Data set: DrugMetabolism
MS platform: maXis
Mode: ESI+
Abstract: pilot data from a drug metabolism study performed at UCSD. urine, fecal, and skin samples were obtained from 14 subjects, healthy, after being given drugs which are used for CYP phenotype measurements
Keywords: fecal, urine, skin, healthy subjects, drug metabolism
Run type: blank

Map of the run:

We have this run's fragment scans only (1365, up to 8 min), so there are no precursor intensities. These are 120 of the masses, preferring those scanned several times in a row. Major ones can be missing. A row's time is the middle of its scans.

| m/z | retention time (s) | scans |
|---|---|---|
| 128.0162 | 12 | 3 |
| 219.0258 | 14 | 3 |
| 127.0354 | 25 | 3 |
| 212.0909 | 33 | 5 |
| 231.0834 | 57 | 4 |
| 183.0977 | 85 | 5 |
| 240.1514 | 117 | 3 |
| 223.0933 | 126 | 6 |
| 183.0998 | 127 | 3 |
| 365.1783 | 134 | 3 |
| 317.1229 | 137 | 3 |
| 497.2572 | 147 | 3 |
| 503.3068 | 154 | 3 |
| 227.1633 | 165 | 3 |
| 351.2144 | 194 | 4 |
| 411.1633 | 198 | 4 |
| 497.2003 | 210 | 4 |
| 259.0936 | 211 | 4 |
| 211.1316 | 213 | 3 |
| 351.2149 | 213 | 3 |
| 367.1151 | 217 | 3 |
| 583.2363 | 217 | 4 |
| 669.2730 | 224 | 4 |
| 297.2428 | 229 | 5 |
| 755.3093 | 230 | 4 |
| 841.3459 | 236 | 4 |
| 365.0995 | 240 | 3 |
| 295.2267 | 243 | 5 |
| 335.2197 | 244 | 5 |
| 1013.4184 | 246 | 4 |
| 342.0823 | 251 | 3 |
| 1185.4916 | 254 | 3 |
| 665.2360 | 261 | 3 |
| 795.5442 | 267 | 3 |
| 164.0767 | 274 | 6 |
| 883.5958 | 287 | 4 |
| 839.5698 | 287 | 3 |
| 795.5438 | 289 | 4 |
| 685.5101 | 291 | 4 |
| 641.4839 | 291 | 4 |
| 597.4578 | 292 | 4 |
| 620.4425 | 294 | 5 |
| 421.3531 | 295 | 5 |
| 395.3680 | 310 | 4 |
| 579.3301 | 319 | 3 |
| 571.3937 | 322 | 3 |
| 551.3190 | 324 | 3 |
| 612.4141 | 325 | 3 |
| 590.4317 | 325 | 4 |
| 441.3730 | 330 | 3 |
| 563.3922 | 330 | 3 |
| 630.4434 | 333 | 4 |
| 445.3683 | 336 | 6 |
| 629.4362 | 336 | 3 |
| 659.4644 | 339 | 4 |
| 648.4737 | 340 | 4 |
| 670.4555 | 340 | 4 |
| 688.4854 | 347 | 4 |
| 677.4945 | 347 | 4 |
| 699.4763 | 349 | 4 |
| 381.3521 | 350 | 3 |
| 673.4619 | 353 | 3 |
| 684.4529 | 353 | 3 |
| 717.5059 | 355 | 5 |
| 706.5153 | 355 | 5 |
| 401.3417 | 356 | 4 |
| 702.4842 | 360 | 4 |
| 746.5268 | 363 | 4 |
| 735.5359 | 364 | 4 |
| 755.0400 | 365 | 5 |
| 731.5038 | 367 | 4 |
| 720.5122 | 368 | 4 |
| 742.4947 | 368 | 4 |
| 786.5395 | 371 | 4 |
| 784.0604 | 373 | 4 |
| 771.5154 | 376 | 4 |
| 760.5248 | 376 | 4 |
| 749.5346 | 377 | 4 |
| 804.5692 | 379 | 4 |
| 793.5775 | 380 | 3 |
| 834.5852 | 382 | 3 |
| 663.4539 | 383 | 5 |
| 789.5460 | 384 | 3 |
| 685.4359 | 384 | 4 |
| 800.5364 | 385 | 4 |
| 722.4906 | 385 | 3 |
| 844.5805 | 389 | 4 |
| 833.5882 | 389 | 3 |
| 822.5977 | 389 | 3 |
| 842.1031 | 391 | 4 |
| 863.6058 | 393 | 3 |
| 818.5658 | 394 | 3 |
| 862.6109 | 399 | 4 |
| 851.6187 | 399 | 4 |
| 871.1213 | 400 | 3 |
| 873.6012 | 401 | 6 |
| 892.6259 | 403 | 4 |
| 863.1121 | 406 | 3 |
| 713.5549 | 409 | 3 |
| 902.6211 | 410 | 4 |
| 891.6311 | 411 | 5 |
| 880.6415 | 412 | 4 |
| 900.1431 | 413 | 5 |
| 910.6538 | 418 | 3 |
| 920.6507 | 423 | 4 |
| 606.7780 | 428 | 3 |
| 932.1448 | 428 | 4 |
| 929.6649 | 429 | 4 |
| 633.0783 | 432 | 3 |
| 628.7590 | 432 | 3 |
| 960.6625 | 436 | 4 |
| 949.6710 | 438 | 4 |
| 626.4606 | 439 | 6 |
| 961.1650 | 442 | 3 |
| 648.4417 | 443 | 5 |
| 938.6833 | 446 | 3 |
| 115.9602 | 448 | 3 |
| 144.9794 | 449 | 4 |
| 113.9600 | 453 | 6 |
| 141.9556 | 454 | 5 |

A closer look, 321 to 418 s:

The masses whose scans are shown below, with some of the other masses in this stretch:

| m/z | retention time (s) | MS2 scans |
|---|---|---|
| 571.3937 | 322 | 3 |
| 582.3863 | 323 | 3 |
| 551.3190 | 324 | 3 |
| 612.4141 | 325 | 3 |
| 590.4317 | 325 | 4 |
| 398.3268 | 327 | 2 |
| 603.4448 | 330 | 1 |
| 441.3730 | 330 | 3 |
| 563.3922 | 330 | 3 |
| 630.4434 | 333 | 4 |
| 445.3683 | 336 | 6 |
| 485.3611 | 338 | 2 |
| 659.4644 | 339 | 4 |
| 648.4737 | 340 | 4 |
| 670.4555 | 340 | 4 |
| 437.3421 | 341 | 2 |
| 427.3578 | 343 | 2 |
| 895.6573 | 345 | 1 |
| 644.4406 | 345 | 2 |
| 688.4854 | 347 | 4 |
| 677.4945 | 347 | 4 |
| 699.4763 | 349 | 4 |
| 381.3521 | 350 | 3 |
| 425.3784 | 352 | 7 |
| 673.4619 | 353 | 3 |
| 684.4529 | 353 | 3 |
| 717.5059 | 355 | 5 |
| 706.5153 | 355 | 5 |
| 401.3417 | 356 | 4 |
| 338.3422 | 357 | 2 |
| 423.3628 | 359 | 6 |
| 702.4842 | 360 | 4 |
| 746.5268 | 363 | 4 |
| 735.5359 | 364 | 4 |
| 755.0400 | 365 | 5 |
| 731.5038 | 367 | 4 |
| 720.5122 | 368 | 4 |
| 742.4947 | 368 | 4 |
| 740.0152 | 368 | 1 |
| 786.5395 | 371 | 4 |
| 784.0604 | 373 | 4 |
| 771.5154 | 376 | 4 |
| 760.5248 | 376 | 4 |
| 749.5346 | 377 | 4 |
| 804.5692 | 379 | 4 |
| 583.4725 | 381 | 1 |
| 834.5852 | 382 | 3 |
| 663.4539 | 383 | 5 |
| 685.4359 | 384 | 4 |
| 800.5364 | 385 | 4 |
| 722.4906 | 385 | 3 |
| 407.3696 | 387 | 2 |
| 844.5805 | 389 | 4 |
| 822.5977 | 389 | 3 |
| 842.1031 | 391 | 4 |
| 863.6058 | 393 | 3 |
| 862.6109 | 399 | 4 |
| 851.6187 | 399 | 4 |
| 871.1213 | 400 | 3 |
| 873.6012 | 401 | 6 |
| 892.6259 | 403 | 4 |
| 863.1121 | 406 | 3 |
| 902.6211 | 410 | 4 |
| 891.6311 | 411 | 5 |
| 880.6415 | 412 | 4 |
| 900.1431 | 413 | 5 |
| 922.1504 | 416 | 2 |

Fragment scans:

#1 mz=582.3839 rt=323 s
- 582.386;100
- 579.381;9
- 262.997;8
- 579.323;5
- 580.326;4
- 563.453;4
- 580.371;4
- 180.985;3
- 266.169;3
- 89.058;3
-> Fragments with one fitting formula: 89.058 C4H9O2+.

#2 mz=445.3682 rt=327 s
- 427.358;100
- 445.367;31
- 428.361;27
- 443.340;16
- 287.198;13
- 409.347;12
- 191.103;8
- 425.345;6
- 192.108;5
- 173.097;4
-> C29H49O3+; most likely C29H48O3 as [M+H]+. No structure assigned. (p = 0.73).
Chance of each structure for C29H48O3 [M+H]+:
CCC(CCC(C)C1CCC2C1(C)CCC1C23C=CC2(CC(O)CCC12C)OO3)C(C)C, p=20%
CC(C)C(C)C(C)CC(C)C1CCC2C1(C)CCC1C23C=CC2(CC(O)CCC12C)OO3, p=7%
3b,5-dihydroxy-5a-stigmast-7-en-6-one, CCC(CCC(C)C1CCC2C3=CC(=O)C4(O)CC(O)CCC4(C)C3CCC21C)C(C)C, p=4%
other, p=69%
Peak formulas, by exact mass:
173.097 = C12H13O+
287.198 = C19H27O2+ loss of C10H22O
409.347 = C29H45O+ loss of 2 H2O
427.358 = C29H47O2+ loss of H2O
445.367 = precursor

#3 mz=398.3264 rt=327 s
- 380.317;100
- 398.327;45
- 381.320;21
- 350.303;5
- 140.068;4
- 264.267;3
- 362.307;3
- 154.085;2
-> The ion is C23H44NO4+. (p = 0.99).
Peak formulas, by exact mass:
350.303 = C22H40NO2+ loss of CH4O2
380.317 = C23H42NO3+ loss of H2O
398.327 = precursor

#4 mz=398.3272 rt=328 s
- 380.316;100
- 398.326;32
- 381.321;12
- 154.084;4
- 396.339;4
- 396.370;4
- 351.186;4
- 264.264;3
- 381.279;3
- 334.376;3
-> Best ion formula, uncertain: C23H44NO4+. A better scan would help confirm this. (p = 0.80).
Peak formulas, by exact mass:
380.316 = C23H42NO3+ loss of H2O
398.326 = precursor

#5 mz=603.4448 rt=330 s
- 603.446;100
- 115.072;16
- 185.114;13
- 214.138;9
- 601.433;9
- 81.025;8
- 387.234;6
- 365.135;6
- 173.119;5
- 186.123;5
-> The ion is C31H64NaO9+. This ion alone may not settle the call.

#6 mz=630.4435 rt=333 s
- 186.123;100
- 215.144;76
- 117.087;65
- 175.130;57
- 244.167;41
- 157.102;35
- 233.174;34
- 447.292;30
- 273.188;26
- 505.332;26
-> Best ion formula, uncertain: C36H60N3O6+. This spectrum alone may not be enough to confirm it. (p = 0.72).
Peak formulas, by exact mass:
157.102 = C12H13+
186.123 = C8H16N3O2+
215.144 = C15H19O+
233.174 = C12H25O4+
505.332 = C33H45O4+

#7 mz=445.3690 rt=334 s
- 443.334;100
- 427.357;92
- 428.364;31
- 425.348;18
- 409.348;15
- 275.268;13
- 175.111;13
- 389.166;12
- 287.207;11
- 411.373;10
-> The ion is C29H49O3+. A better scan would help confirm this.

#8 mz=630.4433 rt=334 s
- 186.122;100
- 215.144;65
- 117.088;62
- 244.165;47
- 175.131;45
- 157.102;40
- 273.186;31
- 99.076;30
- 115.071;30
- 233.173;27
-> Best ion formula, uncertain: C36H60N3O6+. This spectrum alone may not be enough to confirm it. (p = 0.52).
Peak formulas, by exact mass:
157.102 = C12H13+
175.131 = C9H19O3+
186.122 = C8H16N3O2+
215.144 = C15H19O+
233.173 = C12H25O4+
244.165 = C11H22N3O3+
273.186 = C18H25O2+

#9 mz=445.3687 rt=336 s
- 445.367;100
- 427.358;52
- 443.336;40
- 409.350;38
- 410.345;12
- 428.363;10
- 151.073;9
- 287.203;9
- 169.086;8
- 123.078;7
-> Best ion formula, uncertain: C29H49O3+.

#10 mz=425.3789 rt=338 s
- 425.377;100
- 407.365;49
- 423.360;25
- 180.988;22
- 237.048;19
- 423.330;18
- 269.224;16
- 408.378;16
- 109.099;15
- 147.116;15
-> The ion is C30H49O+.

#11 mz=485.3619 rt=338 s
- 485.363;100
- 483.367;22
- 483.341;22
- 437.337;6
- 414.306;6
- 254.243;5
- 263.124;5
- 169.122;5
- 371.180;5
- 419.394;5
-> Best ion formula, uncertain: C29H50NaO4+. This ion alone may not settle the call.

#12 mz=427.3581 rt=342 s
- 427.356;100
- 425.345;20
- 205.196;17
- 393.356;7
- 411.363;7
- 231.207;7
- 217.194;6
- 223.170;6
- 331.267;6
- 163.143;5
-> Best ion formula, uncertain: C29H47O2+. A better scan would help confirm this.

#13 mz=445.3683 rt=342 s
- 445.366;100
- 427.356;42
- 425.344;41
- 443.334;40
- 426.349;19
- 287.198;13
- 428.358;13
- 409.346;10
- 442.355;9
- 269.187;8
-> Best ion formula, uncertain: C29H49O3+. (p = 0.87).
Peak formulas, by exact mass:
287.198 = C19H27O2+ loss of C10H22O
409.346 = C29H45O+ loss of 2 H2O
427.356 = C29H47O2+ loss of H2O
445.366 = precursor

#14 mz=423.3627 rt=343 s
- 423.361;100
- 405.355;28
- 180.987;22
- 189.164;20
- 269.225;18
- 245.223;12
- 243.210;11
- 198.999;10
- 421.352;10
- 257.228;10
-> Best ion formula, uncertain: C30H47O+.

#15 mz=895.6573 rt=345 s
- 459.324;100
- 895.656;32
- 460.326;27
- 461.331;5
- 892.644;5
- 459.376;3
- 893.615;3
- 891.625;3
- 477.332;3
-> Best ion formula, uncertain: C60H88NaO4+. (p = 0.53)

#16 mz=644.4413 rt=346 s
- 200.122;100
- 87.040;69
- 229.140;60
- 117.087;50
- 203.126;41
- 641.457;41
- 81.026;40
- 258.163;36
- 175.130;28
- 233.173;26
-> No confident match or formula.

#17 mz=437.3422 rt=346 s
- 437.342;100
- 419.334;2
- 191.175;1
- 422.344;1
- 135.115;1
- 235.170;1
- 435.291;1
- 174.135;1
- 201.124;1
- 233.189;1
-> Best ion formula, uncertain: C30H45O2+. A better scan would help confirm this.

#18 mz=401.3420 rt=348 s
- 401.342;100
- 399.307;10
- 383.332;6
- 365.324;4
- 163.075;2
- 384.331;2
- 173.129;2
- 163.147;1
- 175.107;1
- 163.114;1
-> Best ion formula, uncertain: C27H45O2+.

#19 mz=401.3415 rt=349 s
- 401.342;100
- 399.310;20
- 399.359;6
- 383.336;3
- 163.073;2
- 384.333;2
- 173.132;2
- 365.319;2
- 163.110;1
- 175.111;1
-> The ion is C27H45O2+. A better scan would help confirm this.

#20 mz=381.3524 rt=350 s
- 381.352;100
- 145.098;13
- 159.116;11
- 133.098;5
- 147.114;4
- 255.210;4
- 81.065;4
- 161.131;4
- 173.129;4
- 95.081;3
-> Best ion formula, uncertain: C28H45+. A better scan would help confirm this.

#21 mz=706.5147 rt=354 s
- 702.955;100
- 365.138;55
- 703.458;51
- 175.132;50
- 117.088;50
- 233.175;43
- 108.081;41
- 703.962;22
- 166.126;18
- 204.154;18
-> Best ion formula, uncertain: C41H73NO6P+. This ion alone may not settle the call. Some main peaks are unassigned, so the spectrum may be mixed.

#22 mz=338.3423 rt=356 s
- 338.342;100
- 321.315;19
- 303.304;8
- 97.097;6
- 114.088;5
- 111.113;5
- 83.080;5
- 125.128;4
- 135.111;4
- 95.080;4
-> The ion is C22H44NO+. A better scan would help confirm this.

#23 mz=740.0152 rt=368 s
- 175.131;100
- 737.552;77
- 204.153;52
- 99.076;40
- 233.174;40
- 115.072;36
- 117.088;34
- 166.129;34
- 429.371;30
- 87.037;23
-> No annotation.

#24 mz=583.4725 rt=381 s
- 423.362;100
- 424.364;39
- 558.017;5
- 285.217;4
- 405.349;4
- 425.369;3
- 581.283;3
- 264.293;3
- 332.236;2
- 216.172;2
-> The ion is C38H63O4+. (p = 0.92).
Peak formulas, by exact mass:
423.362 = C30H47O+ loss of C8H16O3

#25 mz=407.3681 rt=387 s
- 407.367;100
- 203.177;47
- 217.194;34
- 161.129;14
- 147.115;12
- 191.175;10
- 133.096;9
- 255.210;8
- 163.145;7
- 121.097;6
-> The ion is C30H47+. (p = 0.92).
Peak formulas, by exact mass:
147.115 = C11H15+
203.177 = C15H23+
217.194 = C16H25+ loss of C14H22
255.210 = C19H27+ loss of C11H20
407.367 = precursor

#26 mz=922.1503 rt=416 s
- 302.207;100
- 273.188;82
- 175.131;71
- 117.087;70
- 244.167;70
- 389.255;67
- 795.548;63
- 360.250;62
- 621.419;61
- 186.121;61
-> Unassigned.

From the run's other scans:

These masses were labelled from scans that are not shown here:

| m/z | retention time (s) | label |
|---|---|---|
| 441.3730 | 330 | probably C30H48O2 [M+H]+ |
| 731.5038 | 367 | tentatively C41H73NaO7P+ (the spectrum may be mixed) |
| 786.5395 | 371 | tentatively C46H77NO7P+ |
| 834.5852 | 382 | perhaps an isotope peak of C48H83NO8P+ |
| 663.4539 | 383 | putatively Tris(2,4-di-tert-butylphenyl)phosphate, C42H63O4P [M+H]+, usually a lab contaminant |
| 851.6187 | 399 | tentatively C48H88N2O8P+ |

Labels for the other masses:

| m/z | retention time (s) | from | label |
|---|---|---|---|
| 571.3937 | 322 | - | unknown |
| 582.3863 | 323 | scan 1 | unknown |
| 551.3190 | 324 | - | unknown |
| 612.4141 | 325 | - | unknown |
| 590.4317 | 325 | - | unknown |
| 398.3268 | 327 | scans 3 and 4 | C23H44NO4+ |
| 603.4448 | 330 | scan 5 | probably C31H64NaO9+ |
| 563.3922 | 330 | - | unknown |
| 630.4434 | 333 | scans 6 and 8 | tentatively C36H60N3O6+ |
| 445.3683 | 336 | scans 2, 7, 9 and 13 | probably C29H48O3 [M+H]+ |
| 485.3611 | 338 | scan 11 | tentatively C29H50NaO4+ |
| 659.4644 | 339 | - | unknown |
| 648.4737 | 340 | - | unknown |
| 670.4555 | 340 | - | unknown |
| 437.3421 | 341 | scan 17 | tentatively C30H45O2+ |
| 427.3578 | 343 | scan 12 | tentatively C29H47O2+ |
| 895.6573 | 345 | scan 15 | tentatively C60H88NaO4+ |
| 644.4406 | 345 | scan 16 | unknown |
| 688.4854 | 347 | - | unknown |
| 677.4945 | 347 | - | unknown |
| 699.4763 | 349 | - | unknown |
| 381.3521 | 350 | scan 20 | tentatively C28H45+ |
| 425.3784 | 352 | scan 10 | probably C30H49O+ |
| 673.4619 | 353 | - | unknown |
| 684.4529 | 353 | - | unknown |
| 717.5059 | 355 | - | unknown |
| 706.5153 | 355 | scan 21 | tentatively C41H73NO6P+ (the spectrum may be mixed) |
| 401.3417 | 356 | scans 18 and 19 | tentatively C27H45O2+ |
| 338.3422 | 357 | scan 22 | probably C22H44NO+ |
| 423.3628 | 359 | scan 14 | tentatively C30H47O+ |
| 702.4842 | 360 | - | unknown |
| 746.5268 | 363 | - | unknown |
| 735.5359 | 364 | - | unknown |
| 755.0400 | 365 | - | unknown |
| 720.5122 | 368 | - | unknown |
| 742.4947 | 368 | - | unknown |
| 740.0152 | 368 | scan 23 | unknown |
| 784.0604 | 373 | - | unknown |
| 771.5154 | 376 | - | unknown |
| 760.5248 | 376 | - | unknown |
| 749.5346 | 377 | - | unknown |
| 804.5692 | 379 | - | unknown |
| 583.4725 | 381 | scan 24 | C38H63O4+ |
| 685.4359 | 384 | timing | probably [M+Na]+ of the molecule that gives 663.4539 (putatively Tris(2,4-di-tert-butylphenyl)phosphate), usually a lab contaminant |
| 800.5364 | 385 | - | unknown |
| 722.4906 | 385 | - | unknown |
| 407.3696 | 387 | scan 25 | C30H47+ |
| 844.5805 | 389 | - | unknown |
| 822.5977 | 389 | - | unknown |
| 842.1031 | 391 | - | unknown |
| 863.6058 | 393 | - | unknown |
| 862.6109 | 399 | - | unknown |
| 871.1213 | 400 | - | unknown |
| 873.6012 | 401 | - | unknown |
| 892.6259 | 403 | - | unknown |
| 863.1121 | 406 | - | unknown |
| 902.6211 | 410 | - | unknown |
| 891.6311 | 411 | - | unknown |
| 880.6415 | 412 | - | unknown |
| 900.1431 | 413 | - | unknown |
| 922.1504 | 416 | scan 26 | unknown |

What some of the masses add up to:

- At 383 s, 2 masses probably come from one molecule, putatively Tris(2,4-di-tert-butylphenyl)phosphate (C42H63O4P), usually a lab contaminant: 663.4539 [M+H]+ and 685.4359 [M+Na]+.